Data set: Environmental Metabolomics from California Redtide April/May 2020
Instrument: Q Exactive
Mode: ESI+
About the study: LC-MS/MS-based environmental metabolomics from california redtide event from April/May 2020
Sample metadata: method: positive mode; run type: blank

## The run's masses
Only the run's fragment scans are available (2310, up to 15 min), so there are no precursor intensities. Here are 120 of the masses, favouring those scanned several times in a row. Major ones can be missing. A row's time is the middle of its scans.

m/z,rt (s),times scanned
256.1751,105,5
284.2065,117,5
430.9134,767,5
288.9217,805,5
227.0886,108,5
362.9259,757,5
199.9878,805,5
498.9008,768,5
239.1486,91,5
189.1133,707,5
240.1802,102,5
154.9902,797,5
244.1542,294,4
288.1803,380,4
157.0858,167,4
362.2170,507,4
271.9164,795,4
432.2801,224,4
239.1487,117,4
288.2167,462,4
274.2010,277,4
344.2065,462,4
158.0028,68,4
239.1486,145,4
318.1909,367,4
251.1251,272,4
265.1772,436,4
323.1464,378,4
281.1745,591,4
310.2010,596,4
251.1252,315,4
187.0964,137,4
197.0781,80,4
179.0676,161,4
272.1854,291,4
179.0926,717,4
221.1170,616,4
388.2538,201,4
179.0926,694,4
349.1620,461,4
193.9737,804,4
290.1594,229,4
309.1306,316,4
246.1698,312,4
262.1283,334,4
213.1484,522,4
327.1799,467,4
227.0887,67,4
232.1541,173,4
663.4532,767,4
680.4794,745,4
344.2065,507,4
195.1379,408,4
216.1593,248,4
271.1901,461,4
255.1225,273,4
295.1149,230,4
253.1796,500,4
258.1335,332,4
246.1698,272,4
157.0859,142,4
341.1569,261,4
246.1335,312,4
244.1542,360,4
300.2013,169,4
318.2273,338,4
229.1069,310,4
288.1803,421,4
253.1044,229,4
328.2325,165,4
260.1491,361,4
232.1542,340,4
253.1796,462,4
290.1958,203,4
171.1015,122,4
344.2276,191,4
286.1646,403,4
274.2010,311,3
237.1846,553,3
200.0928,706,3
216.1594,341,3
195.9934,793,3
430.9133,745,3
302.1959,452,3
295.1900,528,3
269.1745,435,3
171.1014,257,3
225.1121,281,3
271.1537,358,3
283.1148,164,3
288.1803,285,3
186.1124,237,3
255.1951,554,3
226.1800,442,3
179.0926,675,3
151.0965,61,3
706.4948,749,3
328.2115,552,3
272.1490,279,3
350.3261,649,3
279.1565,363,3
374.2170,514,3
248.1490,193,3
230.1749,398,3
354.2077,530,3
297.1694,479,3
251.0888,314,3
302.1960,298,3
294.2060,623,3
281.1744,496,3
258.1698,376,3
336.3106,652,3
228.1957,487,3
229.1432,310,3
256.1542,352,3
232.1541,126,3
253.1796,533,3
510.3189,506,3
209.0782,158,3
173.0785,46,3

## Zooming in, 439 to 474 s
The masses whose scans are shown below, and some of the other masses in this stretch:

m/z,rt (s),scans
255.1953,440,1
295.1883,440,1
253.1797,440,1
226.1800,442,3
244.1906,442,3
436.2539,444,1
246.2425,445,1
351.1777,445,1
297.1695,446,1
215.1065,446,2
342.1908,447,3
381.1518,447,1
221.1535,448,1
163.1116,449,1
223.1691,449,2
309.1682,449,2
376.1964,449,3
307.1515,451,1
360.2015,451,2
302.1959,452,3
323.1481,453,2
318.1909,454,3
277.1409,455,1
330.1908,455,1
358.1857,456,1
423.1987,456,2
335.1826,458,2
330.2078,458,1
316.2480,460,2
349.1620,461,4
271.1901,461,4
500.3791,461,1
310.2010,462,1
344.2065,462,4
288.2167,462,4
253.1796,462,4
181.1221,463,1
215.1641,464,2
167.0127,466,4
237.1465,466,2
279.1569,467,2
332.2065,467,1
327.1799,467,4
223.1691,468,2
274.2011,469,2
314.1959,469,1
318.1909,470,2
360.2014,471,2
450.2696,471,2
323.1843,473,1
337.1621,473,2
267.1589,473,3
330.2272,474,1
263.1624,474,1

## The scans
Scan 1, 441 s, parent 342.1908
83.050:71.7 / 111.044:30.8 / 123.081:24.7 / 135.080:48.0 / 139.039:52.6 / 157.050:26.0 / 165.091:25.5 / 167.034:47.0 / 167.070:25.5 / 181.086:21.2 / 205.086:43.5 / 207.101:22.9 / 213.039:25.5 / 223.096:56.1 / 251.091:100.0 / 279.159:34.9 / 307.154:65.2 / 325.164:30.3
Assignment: Fragments: 307.154 C17H23O5+, 223.096 C12H15O4+, 139.039 C7H7O3+, 83.050 C5H7O+. C17H28NO6+; most likely C17H24O6 as [M+NH4]+. No structure assigned.

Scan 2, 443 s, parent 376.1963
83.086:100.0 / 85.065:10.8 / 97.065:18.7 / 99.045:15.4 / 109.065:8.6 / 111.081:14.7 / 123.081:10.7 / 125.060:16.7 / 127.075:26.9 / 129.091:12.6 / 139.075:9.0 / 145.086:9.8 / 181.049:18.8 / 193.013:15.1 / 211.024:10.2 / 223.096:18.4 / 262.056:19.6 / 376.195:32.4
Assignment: Best ion formula, uncertain: C17H30NO8+. This ion alone may not settle the call.

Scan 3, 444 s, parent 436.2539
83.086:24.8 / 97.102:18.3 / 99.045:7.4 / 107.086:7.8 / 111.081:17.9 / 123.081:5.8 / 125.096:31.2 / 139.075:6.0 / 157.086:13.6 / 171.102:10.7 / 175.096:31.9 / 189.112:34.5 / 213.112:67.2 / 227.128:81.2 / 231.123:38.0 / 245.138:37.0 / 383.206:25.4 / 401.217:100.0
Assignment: Assigned product ions: 245.138 C12H21O5+, 231.123 C11H19O5+, 227.128 C12H19O4+, 213.112 C11H17O4+, 189.112 C9H17O4+, 175.096 C8H15O4+. Best ion formula, uncertain: C20H38NO9+.

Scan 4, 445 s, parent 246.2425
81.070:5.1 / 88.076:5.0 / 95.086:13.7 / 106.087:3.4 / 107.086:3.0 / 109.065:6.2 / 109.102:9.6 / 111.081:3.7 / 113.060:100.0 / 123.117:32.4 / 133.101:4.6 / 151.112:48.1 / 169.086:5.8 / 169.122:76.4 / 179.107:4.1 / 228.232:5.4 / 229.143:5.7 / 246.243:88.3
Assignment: Best ion formula, uncertain: C14H32NO2+.

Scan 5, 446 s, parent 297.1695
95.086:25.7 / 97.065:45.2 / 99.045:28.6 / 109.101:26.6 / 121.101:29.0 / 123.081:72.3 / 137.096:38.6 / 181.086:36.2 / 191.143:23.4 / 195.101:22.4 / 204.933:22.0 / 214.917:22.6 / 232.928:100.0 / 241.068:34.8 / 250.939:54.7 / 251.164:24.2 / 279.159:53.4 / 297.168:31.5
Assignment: Assigned product ions: 279.159 C16H23O4+, 97.065 C6H9O+. Composition C16H25O5+; not identified further.

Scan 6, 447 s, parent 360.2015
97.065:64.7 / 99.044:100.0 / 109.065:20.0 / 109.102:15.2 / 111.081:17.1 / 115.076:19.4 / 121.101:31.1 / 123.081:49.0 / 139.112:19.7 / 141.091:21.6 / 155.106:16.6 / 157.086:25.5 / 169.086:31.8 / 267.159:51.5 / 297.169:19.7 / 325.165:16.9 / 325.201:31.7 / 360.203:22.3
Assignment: Assigned product ions: 267.159 C15H23O4+, 169.086 C9H13O3+, 157.086 C8H13O3+, 141.091 C8H13O2+, 99.044 C5H7O2+, 97.065 C6H9O+. C17H30NO7+; most likely C17H26O7 as [M+NH4]+. No structure assigned.

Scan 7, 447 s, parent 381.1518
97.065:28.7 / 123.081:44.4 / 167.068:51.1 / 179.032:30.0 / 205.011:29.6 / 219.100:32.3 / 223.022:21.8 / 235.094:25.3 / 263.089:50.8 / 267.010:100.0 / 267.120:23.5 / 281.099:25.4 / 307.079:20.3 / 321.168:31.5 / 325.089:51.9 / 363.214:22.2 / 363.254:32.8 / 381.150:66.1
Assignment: Assigned ions: 219.100 C11H16NaO3+, 205.011 C8H6NaO5+, 179.032 C7H8NaO4+, 167.068 C7H12NaO3+. Best ion formula, uncertain: C17H26NaO8+.

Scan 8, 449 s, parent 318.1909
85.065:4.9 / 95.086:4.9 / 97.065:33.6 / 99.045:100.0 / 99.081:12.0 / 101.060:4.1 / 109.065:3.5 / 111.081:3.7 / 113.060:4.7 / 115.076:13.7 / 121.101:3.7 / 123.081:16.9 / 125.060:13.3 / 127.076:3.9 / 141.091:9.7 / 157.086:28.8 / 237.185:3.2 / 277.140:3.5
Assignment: Assigned product ions: 157.086 C8H13O3+, 115.076 C6H11O2+, 99.045 C5H7O2+, 97.065 C6H9O+. C15H28NO6+; most likely C15H24O6 as [M+NH4]+. No structure assigned.

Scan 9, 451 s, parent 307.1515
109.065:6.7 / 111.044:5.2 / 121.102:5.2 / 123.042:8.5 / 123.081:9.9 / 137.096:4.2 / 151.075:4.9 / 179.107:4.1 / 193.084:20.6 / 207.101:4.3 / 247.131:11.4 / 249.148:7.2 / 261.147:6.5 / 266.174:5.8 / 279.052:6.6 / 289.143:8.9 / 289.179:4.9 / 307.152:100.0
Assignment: Assigned ions: 247.131 C13H20NaO3+, 193.084 C9H14NaO3+, 123.042 C5H8NaO2+. C15H24NaO5+; most likely C15H24O5 as [M+Na]+. No structure assigned.

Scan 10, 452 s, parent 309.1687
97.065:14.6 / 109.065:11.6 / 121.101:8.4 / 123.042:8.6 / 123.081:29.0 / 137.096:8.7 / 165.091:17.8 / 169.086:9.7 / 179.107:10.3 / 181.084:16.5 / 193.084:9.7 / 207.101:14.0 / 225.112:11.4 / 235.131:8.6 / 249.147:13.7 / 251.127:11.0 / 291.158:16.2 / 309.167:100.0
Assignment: Peaks explained: 291.158 C15H24NaO4+, 181.084 C8H14NaO3+, 165.091 C10H13O2+. Best ion formula, uncertain: C15H26NaO5+.

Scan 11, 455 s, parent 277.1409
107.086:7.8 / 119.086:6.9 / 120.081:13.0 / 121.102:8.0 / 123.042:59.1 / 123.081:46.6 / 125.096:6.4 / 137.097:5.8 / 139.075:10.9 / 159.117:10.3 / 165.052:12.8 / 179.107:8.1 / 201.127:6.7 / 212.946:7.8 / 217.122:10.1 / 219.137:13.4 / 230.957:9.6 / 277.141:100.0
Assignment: Losses from the precursor: C2H4O2 to 217.122. Fragments with one fitting formula: 125.096 C8H13O+, 120.081 C8H10N+, 119.086 C9H11+, 107.086 C8H11+.

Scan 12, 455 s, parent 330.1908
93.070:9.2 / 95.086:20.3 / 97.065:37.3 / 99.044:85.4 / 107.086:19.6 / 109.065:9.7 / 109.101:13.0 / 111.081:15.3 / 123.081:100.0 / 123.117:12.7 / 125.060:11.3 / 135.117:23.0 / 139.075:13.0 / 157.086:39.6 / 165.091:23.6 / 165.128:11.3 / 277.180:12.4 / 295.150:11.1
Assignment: Assigned ions: 165.091 C10H13O2+, 157.086 C8H13O3+, 135.117 C10H15+, 99.044 C5H7O2+, 97.065 C6H9O+, 95.086 C7H11+. C16H28NO6+; most likely C16H24O6 as [M+NH4]+. No structure assigned.

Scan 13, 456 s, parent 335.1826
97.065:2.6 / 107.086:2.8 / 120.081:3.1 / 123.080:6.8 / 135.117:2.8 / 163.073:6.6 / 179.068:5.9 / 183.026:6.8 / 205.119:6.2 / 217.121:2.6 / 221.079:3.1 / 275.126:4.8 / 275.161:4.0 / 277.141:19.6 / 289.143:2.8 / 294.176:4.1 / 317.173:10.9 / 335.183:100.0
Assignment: Losses from the precursor: H2O to 317.173, C2H6O to 289.143, C2H4O2 to 275.161. Fragments with one fitting formula: 135.117 C10H15+, 120.081 C8H10N+, 107.086 C8H11+, 97.065 C6H9O+.

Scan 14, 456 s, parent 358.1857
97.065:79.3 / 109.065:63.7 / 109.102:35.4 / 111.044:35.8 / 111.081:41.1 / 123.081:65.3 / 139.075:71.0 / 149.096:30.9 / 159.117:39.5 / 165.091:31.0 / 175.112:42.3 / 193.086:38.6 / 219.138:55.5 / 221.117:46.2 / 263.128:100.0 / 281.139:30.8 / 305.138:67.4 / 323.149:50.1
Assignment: Fragments: 139.075 C8H11O2+, 97.065 C6H9O+. C17H28NO7+; most likely C17H24O7 as [M+NH4]+. No structure assigned.

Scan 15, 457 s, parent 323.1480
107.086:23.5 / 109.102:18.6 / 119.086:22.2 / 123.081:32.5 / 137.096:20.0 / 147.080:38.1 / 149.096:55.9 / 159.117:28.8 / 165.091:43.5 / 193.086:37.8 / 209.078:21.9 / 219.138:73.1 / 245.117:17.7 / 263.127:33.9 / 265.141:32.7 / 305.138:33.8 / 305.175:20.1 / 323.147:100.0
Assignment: Comes out with scan 14, and the two masses fit one molecule, C17H24O7, as [M+NH4]+ there and [M+H-H2O]+ here. Going by this scan only: Losses from the precursor: H2O to 305.138, C2H4O2 to 263.127. Fragments with one fitting formula: 149.096 C10H13O+, 147.080 C10H11O+, 119.086 C9H11+, 109.102 C8H13+, 107.086 C8H11+.

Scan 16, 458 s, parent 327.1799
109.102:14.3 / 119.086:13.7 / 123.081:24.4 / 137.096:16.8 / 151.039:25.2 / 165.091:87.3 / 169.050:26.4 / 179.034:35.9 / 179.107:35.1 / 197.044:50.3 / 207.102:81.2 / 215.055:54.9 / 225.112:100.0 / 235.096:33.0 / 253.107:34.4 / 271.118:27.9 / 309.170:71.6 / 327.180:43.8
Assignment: Assigned ions: 309.170 C17H25O5+, 225.112 C12H17O4+, 207.102 C12H15O3+, 165.091 C10H13O2+. C17H27O6+; most likely C17H26O6 as [M+H]+. No structure assigned.

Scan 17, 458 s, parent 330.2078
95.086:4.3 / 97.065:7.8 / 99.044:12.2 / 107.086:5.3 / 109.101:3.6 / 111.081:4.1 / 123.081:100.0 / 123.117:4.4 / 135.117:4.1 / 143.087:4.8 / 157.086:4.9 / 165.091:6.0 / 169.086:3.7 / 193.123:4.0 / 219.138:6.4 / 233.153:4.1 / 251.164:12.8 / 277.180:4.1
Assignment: Fragments with one fitting formula: 107.086 C8H11+, 99.044 C5H7O2+, 97.065 C6H9O+.

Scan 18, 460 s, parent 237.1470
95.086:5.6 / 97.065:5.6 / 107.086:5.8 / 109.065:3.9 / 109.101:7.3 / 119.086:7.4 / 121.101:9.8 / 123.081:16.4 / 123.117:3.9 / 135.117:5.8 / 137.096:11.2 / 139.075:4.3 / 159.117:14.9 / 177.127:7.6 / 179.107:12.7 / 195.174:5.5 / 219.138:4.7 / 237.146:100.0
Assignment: Assigned product ions: 177.127 C12H17O+, 159.117 C12H15+, 119.086 C9H11+, 109.101 C8H13+. Best ion formula, uncertain: C12H22NaO3+.

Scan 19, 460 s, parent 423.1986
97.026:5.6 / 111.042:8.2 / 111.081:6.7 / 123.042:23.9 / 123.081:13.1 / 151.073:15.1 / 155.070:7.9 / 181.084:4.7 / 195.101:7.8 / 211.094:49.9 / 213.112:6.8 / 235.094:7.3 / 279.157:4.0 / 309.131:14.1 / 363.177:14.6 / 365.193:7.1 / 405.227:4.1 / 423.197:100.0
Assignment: Fragments with one fitting formula: 111.081 C7H11O+.

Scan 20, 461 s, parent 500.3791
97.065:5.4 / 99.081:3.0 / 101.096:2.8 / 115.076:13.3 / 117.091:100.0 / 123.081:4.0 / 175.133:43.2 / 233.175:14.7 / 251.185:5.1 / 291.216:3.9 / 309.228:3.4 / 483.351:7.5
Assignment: Fragments: 175.133 C9H19O3+, 117.091 C6H13O2+. [M+NH4]+ of C24H50O9, probably PPG (8), CC(O)COC(C)COC(C)COC(C)COC(C)COC(C)COC(C)COC(C)CO. Likely class: Organooxygen compounds.
Possible structures for C24H50O9 [M+NH4]+ (probability): 0.77 PPG (8), CC(O)COC(C)COC(C)COC(C)COC(C)COC(C)COC(C)COC(C)CO; 0.05 OCCCOCCCOCCCOCCCOCCCOCCCOCCCOCCCO; 0.04 CC(O)COC(C)COC(C)COC(C)COCC(C)OCC(C)OCC(C)OCC(C)O; 0.14 other

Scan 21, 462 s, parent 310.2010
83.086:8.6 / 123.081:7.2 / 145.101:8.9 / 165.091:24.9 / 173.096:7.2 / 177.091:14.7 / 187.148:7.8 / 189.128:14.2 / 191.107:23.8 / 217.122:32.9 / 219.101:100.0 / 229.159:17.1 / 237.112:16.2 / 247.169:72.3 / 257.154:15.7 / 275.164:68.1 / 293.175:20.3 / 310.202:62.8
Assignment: Fragments: 247.169 C16H23O2+, 217.122 C14H17O2+. C17H28NO4+; most likely C17H24O4 as [M+NH4]+. No structure assigned.

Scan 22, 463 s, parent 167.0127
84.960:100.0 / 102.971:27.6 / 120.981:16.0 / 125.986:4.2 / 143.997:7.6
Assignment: Likely inorganic or metal-containing ion.

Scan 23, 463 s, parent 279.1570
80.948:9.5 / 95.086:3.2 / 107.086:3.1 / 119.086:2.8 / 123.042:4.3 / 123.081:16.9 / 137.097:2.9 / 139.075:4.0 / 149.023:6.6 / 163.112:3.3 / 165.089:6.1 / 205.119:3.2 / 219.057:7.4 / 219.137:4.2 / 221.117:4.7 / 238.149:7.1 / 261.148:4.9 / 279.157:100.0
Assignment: Best ion formula, uncertain: C14H24NaO4+. This ion alone may not settle the call.

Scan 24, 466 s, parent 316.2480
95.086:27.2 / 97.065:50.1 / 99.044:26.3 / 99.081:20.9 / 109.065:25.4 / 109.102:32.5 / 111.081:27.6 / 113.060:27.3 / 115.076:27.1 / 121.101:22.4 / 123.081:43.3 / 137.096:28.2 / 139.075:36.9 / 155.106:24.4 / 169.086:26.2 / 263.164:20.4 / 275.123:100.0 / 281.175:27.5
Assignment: Fragments: 139.075 C8H11O2+, 111.081 C7H11O+, 109.102 C8H13+, 97.065 C6H9O+. C17H34NO4+; most likely C17H30O4 as [M+NH4]+. No structure assigned.

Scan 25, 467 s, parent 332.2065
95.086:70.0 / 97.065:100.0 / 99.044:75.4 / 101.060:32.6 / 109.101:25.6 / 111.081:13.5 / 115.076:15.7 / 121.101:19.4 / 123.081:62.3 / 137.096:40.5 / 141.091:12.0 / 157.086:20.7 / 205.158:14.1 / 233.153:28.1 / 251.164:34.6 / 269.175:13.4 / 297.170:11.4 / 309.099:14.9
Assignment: Fragments: 251.164 C15H23O3+, 109.101 C8H13+, 101.060 C5H9O2+, 99.044 C5H7O2+, 97.065 C6H9O+, 95.086 C7H11+. C16H30NO6+; most likely C16H26O6 as [M+NH4]+. No structure assigned.

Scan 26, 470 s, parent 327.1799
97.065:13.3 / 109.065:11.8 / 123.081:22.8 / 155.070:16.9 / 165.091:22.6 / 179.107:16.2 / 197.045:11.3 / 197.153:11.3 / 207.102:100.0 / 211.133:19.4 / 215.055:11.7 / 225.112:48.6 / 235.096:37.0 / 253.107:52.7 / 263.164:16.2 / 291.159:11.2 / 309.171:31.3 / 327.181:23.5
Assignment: Fragment formulas: 253.107 C13H17O5+, 207.102 C12H15O3+. C17H27O6+; most likely C17H26O6 as [M+H]+. No structure assigned.

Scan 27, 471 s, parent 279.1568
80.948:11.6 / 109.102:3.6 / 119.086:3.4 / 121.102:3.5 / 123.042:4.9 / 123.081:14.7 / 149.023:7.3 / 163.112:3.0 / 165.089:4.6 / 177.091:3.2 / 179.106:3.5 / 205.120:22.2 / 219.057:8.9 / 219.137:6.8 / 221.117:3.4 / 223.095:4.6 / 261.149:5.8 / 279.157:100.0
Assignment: C14H24NaO4+; most likely C14H24O4 as [M+Na]+. No structure assigned. This ion alone may not settle the call.

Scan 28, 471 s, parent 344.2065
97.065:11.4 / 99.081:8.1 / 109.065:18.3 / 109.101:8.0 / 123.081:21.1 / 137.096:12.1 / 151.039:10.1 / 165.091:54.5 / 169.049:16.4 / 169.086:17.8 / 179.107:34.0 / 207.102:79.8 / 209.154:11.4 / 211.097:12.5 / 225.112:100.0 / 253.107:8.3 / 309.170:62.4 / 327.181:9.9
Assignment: Assigned product ions: 309.170 C17H25O5+, 225.112 C12H17O4+, 165.091 C10H13O2+. C17H30NO6+; most likely C17H26O6 as [M+NH4]+. No structure assigned.

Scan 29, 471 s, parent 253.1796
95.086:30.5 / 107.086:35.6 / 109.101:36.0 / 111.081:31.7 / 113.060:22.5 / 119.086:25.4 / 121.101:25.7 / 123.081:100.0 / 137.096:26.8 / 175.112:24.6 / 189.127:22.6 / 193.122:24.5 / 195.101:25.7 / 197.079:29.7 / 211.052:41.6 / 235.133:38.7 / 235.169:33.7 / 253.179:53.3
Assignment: Losses from the precursor: H2O to 235.169. Fragments with one fitting formula: 119.086 C9H11+, 111.081 C7H11O+, 109.101 C8H13+, 107.086 C8H11+, 95.086 C7H11+.

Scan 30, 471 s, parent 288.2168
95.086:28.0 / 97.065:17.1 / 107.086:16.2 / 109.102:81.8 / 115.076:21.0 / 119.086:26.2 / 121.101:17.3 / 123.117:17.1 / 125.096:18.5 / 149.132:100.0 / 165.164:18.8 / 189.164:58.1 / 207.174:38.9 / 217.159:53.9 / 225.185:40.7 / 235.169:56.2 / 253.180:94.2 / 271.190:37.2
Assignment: Assigned product ions: 253.180 C15H25O3+, 149.132 C11H17+, 109.102 C8H13+. C15H30NO4+; most likely C15H26O4 as [M+NH4]+. No structure assigned.

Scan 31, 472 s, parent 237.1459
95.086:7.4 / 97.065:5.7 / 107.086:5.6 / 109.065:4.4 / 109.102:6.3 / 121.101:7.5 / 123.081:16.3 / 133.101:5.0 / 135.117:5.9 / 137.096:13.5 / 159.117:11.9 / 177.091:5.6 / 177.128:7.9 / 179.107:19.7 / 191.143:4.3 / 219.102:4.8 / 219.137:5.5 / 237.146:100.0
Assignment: Fragments: 177.128 C12H17O+, 159.117 C12H15+, 95.086 C7H11+. Best ion formula, uncertain: C12H22NaO3+.

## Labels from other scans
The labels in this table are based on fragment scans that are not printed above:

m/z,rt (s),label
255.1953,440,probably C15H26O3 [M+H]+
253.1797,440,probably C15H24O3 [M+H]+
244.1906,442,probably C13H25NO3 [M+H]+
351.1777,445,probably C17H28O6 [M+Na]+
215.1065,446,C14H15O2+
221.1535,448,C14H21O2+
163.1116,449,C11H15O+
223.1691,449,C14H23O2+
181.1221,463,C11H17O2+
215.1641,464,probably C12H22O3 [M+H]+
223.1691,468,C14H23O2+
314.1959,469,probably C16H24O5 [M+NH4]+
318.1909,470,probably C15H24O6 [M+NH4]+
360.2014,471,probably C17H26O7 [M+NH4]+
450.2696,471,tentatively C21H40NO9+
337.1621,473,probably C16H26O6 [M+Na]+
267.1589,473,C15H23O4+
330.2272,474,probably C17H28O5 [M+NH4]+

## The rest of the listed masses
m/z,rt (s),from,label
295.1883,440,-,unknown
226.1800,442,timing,probably [M+H-H2O]+ of the molecule that gives 244.1906 (C13H25NO3)
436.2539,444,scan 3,tentatively C20H38NO9+
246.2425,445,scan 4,tentatively C14H32NO2+
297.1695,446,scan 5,C16H25O5+
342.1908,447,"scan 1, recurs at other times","probably C17H24O6 [M+NH4]+ (perhaps background, or a peak's tail)"
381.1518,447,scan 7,tentatively C17H26NaO8+
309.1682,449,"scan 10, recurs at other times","tentatively C15H26NaO5+ (perhaps background, or a peak's tail)"
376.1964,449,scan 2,tentatively C17H30NO8+
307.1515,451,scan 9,probably C15H24O5 [M+Na]+
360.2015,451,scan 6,probably C17H26O7 [M+NH4]+
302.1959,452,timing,probably [M+NH4]+ of the molecule that gives 307.1515 (C15H24O5)
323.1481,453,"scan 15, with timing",probably [M+H-H2O]+ of the molecule that gives 358.1857 (C17H24O7)
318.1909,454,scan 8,probably C15H24O6 [M+NH4]+
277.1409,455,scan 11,unknown
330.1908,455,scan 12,probably C16H24O6 [M+NH4]+
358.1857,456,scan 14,probably C17H24O7 [M+NH4]+
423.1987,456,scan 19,unknown
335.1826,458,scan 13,unknown
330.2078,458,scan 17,unknown
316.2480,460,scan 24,probably C17H30O4 [M+NH4]+
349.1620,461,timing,probably [M+Na]+ of the molecule that gives 344.2065 (C17H26O6)
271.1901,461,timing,probably [M+H]+ of the molecule that gives 288.2167 (C15H26O4)
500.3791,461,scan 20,"likely PPG (8), C24H50O9 [M+NH4]+, usually a lab contaminant"
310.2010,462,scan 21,probably C17H24O4 [M+NH4]+
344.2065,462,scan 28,probably C17H26O6 [M+NH4]+
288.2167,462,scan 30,probably C15H26O4 [M+NH4]+
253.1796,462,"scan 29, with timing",probably [M+H-H2O]+ of the molecule that gives 288.2167 (C15H26O4)
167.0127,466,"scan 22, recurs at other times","probably an inorganic or metal-containing ion (perhaps background, or a peak's tail)"
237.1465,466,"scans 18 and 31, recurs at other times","tentatively C12H22NaO3+ (perhaps background, or a peak's tail)"
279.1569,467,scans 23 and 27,probably C14H24O4 [M+Na]+
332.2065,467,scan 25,probably C16H26O6 [M+NH4]+
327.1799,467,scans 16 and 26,probably C17H26O6 [M+H]+
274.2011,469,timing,probably [M+NH4]+ of the molecule that gives 279.1569 (C14H24O4)
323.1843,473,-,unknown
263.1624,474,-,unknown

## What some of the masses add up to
- At 442 s, 2 masses probably come from one molecule, C13H25NO3: 244.1906 [M+H]+ and 226.1800 [M+H-H2O]+.
- At 451 s, 2 masses probably come from one molecule, C15H24O5: 307.1515 [M+Na]+ and 302.1959 [M+NH4]+.
- At 456 s, 2 masses probably come from one molecule, C17H24O7: 358.1857 [M+NH4]+ and 323.1481 [M+H-H2O]+.
- At 462 s, 2 masses probably come from one molecule, C17H26O6: 344.2065 [M+NH4]+ and 349.1620 [M+Na]+.
- At 462 s, 3 masses probably come from one molecule, C15H26O4: 288.2167 [M+NH4]+, 271.1901 [M+H]+ and 253.1796 [M+H-H2O]+.
- At 467 s, 2 masses probably come from one molecule, C14H24O4: 279.1569 [M+Na]+ and 274.2011 [M+NH4]+.